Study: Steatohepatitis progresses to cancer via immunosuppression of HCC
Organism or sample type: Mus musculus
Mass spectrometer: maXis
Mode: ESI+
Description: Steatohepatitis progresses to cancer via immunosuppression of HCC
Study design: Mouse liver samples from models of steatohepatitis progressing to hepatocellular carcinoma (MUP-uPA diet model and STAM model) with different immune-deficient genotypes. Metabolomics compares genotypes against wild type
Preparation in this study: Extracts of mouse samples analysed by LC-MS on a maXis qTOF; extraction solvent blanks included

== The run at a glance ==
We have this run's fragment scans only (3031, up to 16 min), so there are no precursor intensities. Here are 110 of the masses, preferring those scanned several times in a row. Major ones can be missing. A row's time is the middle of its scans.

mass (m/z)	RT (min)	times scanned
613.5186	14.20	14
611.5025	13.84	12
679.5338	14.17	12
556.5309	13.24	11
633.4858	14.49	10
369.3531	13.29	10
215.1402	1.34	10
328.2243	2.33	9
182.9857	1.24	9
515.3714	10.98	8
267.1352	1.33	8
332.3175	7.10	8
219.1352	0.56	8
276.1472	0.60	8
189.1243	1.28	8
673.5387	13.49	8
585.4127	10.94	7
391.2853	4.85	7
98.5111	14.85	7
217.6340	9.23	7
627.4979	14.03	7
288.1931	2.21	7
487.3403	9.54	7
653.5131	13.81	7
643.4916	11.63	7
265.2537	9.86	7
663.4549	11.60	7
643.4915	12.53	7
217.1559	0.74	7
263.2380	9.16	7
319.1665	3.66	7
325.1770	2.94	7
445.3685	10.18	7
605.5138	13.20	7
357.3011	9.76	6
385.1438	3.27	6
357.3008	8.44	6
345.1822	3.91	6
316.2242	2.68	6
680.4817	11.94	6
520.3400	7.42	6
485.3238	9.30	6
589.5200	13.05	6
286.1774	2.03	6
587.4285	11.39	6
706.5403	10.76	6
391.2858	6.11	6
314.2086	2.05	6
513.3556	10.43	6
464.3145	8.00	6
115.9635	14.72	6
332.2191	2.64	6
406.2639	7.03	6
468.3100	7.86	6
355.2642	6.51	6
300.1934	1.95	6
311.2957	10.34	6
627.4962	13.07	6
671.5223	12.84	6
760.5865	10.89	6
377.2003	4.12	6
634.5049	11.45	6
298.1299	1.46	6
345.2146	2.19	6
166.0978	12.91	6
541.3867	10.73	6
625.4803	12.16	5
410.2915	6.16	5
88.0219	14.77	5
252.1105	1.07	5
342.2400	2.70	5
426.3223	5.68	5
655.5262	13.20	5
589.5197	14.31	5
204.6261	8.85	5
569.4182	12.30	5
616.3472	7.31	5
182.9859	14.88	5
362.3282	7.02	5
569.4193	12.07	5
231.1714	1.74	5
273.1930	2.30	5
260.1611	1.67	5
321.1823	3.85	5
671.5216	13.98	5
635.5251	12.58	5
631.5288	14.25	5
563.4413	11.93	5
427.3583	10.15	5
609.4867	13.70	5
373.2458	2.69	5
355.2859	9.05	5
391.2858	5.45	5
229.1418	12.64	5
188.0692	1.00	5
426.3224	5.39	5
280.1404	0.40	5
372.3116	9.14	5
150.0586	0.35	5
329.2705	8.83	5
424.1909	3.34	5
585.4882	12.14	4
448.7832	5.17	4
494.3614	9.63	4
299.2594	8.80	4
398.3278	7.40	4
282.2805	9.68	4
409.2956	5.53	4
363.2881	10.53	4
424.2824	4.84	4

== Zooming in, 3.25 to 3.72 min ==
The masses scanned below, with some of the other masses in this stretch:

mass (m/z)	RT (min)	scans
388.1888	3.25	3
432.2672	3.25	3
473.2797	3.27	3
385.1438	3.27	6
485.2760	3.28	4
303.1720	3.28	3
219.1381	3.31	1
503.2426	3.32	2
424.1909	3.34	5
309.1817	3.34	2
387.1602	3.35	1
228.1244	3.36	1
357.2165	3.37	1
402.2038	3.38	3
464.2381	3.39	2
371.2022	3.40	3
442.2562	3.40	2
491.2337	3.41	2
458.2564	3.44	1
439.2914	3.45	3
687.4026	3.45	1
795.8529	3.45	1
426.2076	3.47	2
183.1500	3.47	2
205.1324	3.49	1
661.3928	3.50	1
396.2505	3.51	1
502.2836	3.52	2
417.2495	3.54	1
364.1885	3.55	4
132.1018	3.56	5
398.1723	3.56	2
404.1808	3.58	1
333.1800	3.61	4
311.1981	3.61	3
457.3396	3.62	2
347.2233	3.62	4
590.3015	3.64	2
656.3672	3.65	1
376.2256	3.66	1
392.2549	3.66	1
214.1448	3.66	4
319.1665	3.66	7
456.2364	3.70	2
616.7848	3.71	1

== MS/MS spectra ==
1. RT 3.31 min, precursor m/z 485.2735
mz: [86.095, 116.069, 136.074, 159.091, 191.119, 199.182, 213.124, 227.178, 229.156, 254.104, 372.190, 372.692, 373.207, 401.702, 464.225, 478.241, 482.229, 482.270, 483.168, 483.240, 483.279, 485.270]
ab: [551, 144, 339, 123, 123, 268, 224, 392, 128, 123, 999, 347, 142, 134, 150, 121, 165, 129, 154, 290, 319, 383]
Ion C24H38N4NaO5+, likely [M+Na]+ of C24H38N4O5; structure open. Another ion of the same compound would help confirm this. (p = 0.72).
Annotated peaks: 136.074 C6H8N4+•; 159.091 C10H11N2+; 191.119 C11H15N2O+; 213.124 C10H17N2O3+; 229.156 C14H22NaO+; 254.104 C15H14N2O2+•; 485.270 C24H38N4NaO5+ precursor

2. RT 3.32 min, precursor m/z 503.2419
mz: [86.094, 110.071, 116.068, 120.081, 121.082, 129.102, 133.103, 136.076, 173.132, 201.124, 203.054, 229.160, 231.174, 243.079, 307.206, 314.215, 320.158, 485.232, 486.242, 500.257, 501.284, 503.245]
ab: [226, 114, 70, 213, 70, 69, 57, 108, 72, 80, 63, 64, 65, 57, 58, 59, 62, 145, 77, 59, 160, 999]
Losses from the precursor: H2O to 485.232. Fragments with one fitting formula: 173.132 C13H17+, 136.076 C8H10NO+, 120.081 C8H10N+, 110.071 C5H8N3+. No confident formula. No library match.

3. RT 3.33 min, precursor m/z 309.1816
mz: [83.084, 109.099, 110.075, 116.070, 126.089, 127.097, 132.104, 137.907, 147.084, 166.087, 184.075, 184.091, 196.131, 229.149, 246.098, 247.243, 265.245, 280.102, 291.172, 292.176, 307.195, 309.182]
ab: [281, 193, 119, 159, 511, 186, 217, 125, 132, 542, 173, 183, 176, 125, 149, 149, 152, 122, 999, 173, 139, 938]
Best ion formula, uncertain: C16H25N2O4+.

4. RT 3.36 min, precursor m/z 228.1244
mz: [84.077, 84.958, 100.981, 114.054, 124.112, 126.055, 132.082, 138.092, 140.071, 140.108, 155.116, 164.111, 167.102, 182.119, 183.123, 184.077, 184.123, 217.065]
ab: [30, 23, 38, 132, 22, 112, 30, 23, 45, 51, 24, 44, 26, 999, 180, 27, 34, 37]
Composition C11H18NO4+; not identified further. This scan alone may not settle the call.

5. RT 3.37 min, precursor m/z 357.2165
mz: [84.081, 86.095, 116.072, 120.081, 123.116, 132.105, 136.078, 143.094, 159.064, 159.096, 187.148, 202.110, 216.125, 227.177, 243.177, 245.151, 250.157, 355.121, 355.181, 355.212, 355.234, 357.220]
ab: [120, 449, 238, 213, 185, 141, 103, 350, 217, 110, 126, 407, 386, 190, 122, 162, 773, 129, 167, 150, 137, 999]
Fragments with one fitting formula: 120.081 C8H10N+, 84.081 C5H10N+. No confident formula. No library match.

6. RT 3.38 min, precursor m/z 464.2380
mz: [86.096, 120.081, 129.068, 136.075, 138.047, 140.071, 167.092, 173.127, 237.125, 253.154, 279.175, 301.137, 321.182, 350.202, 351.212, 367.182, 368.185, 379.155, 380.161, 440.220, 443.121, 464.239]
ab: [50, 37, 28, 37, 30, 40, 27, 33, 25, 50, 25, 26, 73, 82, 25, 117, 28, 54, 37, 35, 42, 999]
Composition C21H35N3NaO7+; not identified further. (p = 0.94). Likely class: Carboxylic acids and derivatives. Another ion of the same compound would help confirm this.
Annotated peaks: 86.096 C5H12N+; 120.081 C8H10N+; 136.075 C8H10NO+; 138.047 C11H6+•; 140.071 C7H10NO2+; 167.092 C6H15O5+; 253.154 C13H21N2O3+; 279.175 C20H23O+; 301.137 C11H22N2NaO6+; 351.212 C15H31N2O7+; 464.239 C21H35N3NaO7+ precursor

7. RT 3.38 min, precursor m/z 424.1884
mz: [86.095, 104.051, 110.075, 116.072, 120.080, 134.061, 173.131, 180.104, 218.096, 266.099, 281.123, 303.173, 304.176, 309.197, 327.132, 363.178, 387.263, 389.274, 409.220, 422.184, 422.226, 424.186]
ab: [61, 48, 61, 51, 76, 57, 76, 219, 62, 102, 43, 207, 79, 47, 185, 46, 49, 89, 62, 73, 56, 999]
Fragments with one fitting formula: 120.080 C8H10N+, 116.072 C5H10NO2+. No confident formula. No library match.

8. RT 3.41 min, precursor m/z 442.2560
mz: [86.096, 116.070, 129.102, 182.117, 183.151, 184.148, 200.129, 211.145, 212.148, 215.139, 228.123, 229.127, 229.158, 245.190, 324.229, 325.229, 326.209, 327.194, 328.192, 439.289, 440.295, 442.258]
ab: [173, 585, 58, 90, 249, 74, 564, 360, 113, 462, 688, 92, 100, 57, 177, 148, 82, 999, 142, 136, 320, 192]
[M+H]+ of C21H35N3O7; a weak lead is COC(=O)CCC(=O)NC(CC(C)C)C(=O)NC(C(=O)N1CCCC1C(=O)O)C(C)C or something close to it. (p = 0.52). Likely class: Carboxylic acids and derivatives.
Annotated peaks: 86.096 C5H12N+; 129.102 C6H13N2O+; 182.117 C10H16NO2+; 211.145 C11H19N2O2+; 215.139 C10H19N2O3+; 228.123 C11H18NO4+; 245.190 C17H25O+; 324.229 C17H30N3O3+; 327.194 C16H27N2O5+; 328.192 C20H26NO3+; 442.258 C21H36N3O7+ precursor
Candidates for C21H35N3O7 [M+H]+, with the chance of each: COC(=O)CCC(=O)NC(CC(C)C)C(=O)NC(C(=O)N1CCCC1C(=O)O)C(C)C: 0.11; CC(C)CC(NC(=O)CCCC(=O)O)C(=O)NC(C(=O)N1CCCC1C(=O)O)C(C)C (in silico): 0.03; other: 0.86

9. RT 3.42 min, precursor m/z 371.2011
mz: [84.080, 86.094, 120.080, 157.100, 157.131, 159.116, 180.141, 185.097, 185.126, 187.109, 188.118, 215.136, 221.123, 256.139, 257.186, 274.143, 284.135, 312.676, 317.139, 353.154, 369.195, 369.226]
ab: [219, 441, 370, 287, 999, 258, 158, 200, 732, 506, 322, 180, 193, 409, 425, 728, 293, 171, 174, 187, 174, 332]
Fragments with one fitting formula: 84.080 C5H10N+. No confident formula. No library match.

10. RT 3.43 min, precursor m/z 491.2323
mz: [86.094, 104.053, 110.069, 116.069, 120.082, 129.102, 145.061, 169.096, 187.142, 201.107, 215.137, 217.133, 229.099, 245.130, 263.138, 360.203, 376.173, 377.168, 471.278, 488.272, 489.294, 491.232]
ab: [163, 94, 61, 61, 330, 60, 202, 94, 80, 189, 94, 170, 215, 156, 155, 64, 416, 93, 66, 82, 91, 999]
Ion C24H35N4O5S+, likely [M+H]+ of C24H34N4O5S; structure open. (p = 0.89). Likely class: Polypeptides.
Annotated peaks: 104.053 C4H10NS+; 120.082 C8H10N+; 129.102 C6H13N2O+; 145.061 C5H9N2O3+; 201.107 C9H17N2OS+; 217.133 C13H17N2O+; 245.130 C14H17N2O2+; 263.138 C14H19N2O3+; 377.168 C23H25N2OS+; 491.232 C24H35N4O5S+ precursor
Candidates for C24H34N4O5S [M+H]+, with the chance of each: CSCCC(N)C(=O)N1CCCC1C(=O)NC(Cc1ccccc1)C(=O)N1CCCC1C(=O)O (in silico): 0.22; other: 0.78

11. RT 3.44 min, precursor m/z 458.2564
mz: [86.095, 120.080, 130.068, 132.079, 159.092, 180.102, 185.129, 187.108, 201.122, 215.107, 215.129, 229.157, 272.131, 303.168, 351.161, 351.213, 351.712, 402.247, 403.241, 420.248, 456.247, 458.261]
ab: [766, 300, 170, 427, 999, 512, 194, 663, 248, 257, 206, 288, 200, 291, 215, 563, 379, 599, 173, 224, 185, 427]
Fragments with one fitting formula: 159.092 C10H11N2+, 120.080 C8H10N+. No confident formula. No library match.

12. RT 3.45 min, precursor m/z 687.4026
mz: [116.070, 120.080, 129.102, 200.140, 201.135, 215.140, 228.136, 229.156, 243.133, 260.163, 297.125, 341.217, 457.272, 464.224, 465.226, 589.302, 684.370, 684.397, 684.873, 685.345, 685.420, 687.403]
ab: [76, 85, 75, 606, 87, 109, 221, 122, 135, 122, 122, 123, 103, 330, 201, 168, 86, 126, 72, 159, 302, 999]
Fragments with one fitting formula: 120.080 C8H10N+, 116.070 C5H10NO2+. No confident formula. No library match.

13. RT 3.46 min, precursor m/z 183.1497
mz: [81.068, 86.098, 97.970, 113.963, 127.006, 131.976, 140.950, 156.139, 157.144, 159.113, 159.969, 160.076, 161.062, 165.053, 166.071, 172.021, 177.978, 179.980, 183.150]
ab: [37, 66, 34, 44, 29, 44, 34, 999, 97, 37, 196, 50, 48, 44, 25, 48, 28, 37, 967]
Ion C10H19N2O+, likely [M+H]+ of C10H18N2O; structure open. This scan alone may not settle the call. (p = 0.86).
Annotated peaks: 156.139 C9H18NO+ (HCN lost); 183.150 C10H19N2O+ precursor

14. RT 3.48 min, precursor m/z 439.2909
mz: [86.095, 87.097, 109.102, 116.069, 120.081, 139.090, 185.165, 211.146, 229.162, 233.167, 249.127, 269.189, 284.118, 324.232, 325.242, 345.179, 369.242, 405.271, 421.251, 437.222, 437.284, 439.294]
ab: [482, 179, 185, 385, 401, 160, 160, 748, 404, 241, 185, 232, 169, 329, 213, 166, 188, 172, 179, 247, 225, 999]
Best ion formula, uncertain: C22H39N4O5+. This scan alone may not settle the call.

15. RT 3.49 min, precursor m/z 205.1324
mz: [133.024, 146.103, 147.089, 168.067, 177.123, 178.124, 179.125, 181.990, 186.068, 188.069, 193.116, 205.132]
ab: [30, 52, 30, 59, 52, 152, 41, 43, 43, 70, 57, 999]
Comes out with scan 13, and together they fit one molecule, C10H18N2O, as [M+H]+ there and [M+Na]+ here. So this ion is probably C10H18N2NaO+.

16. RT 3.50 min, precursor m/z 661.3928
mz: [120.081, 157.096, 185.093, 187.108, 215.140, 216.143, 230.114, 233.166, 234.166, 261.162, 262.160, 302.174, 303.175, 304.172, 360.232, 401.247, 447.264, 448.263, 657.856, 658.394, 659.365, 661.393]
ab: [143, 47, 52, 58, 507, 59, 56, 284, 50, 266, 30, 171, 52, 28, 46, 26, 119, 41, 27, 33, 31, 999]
Ion C33H53N6O8+, likely [M+H]+ of C33H52N6O8; structure open. (p = 0.95). Likely class: Polypeptides.
Annotated peaks: 120.081 C8H10N+; 185.093 C8H13N2O3+; 187.108 C8H15N2O3+; 215.140 C10H19N2O3+; 230.114 C9H16N3O4+; 233.166 C14H21N2O+; 262.160 C19H20N+; 360.232 C25H30NO+; 447.264 C25H37NO6+•; 661.393 C33H53N6O8+ precursor
Candidates for C33H52N6O8 [M+H]+, with the chance of each: CC(C)CC(NC(=O)C(N)Cc1ccccc1)C(=O)NC(C(=O)NC(CO)C(=O)N1CCCC1C(=O)NC(C(=O)O)C(C)C)C(C)C (in silico): 0.09; CCC(C)C(NC(=O)C(N)Cc1ccccc1)C(=O)NC(C(=O)NC(CO)C(=O)N1CCCC1C(=O)NC(C(=O)O)C(C)C)C(C)C (in silico): 0.05; other: 0.86

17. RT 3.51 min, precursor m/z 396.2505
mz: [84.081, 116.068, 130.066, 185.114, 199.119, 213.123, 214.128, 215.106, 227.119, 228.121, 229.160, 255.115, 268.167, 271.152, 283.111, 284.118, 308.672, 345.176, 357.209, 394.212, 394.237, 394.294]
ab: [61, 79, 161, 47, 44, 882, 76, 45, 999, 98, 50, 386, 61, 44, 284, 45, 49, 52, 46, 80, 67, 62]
Composition C20H34N3O5+; not identified further. This scan alone may not settle the call. Much of the strong signal is not assigned to this ion.

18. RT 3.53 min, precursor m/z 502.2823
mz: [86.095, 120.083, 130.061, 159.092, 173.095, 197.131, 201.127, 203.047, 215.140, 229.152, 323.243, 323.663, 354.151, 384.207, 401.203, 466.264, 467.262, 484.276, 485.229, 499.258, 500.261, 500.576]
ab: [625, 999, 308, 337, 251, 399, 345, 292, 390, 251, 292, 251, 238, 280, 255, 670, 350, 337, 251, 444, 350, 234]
Best ion formula, uncertain: C25H44NO7S+. This scan alone may not settle the call.

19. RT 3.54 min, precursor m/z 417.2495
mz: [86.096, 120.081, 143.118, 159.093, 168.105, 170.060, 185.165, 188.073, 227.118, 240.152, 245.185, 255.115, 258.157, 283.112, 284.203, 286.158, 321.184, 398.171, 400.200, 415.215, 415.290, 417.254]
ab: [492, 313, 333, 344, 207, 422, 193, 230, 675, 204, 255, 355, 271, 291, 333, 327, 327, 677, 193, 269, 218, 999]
Fragments with one fitting formula: 143.118 C7H15N2O+, 120.081 C8H10N+, 86.096 C5H12N+. No confident formula. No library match.

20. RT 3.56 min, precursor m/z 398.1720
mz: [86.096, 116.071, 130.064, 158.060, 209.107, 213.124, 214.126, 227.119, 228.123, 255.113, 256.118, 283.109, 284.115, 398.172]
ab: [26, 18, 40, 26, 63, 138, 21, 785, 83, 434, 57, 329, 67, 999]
Ion C21H24N3O5+, likely [M+H]+ of C21H23N3O5; structure open. (p = 0.84).
Annotated peaks: 209.107 C14H13N2+; 213.124 C10H17N2O3+; 227.119 C14H15N2O+; 255.113 C15H15N2O2+; 283.109 C16H15N2O3+; 398.172 C21H24N3O5+ precursor
Candidates for C21H23N3O5 [M+H]+, with the chance of each: O=C(Cc1c[nH]c2ccccc12)C(=O)N1CCCC1C(=O)N1CCCC1C(=O)O (in silico): 0.21; other: 0.79

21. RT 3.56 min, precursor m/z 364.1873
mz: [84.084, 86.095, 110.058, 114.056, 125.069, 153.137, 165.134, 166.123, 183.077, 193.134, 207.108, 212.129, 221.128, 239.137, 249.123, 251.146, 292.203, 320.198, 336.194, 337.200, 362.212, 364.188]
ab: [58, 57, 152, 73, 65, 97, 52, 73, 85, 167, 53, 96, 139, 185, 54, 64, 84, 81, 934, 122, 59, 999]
Composition C18H26N3O5+; not identified further. This scan alone may not settle the call.

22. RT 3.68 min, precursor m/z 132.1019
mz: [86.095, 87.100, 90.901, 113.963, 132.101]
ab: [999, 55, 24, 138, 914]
Composition C6H14NO2+; not identified further.

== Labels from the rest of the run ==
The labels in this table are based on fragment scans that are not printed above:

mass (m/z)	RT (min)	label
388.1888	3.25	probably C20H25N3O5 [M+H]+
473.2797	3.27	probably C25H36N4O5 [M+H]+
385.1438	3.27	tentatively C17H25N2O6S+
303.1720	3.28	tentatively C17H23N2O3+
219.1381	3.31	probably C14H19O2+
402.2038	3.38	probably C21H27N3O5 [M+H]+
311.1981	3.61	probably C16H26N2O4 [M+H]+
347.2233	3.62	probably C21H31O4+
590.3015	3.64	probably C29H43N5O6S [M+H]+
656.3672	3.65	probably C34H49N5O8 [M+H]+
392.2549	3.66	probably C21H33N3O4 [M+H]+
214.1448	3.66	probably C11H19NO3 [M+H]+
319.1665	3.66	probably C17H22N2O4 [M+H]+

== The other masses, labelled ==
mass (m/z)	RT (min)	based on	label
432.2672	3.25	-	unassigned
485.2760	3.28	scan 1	probably C24H38N4O5 [M+Na]+
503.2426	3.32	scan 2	unassigned
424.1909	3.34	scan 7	unassigned
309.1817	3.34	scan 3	tentatively C16H25N2O4+
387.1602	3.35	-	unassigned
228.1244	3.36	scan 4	probably C11H18NO4+
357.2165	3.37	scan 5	unassigned
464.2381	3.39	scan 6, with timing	probably [M+Na]+ of the molecule that gives 442.2562 (C21H35N3O7)
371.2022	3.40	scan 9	unassigned
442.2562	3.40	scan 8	tentatively COC(=O)CCC(=O)NC(CC(C)C)C(=O)NC(C(=O)N1CCCC1C(=O)O)C(C)C or an isomer, C21H35N3O7 [M+H]+
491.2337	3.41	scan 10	probably C24H34N4O5S [M+H]+
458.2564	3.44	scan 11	unassigned
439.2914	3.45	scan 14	tentatively C22H39N4O5+
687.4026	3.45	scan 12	unassigned
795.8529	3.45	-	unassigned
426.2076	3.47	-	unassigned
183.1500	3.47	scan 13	probably C10H18N2O [M+H]+
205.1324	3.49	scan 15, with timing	probably [M+Na]+ of the molecule that gives 183.1500 (C10H18N2O)
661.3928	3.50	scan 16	probably C33H52N6O8 [M+H]+
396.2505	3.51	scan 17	probably C20H34N3O5+ (the spectrum may be mixed)
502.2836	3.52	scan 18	tentatively C25H44NO7S+
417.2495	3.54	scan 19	unassigned
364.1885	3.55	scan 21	probably C18H26N3O5+
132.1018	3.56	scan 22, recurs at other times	probably C6H14NO2+ (perhaps background, or a peak's tail)
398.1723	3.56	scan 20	probably C21H23N3O5 [M+H]+
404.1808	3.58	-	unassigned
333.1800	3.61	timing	probably [M+Na]+ of the molecule that gives 311.1981 (C16H26N2O4)
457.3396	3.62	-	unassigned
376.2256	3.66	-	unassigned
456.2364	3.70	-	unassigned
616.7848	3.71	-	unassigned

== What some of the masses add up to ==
- At 3.40 min, 2 masses probably come from one molecule, tentatively COC(=O)CCC(=O)NC(CC(C)C)C(=O)NC(C(=O)N1CCCC1C(=O)O)C(C)C or an isomer (C21H35N3O7): 442.2562 [M+H]+ and 464.2381 [M+Na]+.
- At 3.47 min, 2 masses probably come from one molecule, C10H18N2O: 183.1500 [M+H]+ and 205.1324 [M+Na]+.
- At 3.61 min, 2 masses probably come from one molecule, C16H26N2O4: 311.1981 [M+H]+ and 333.1800 [M+Na]+.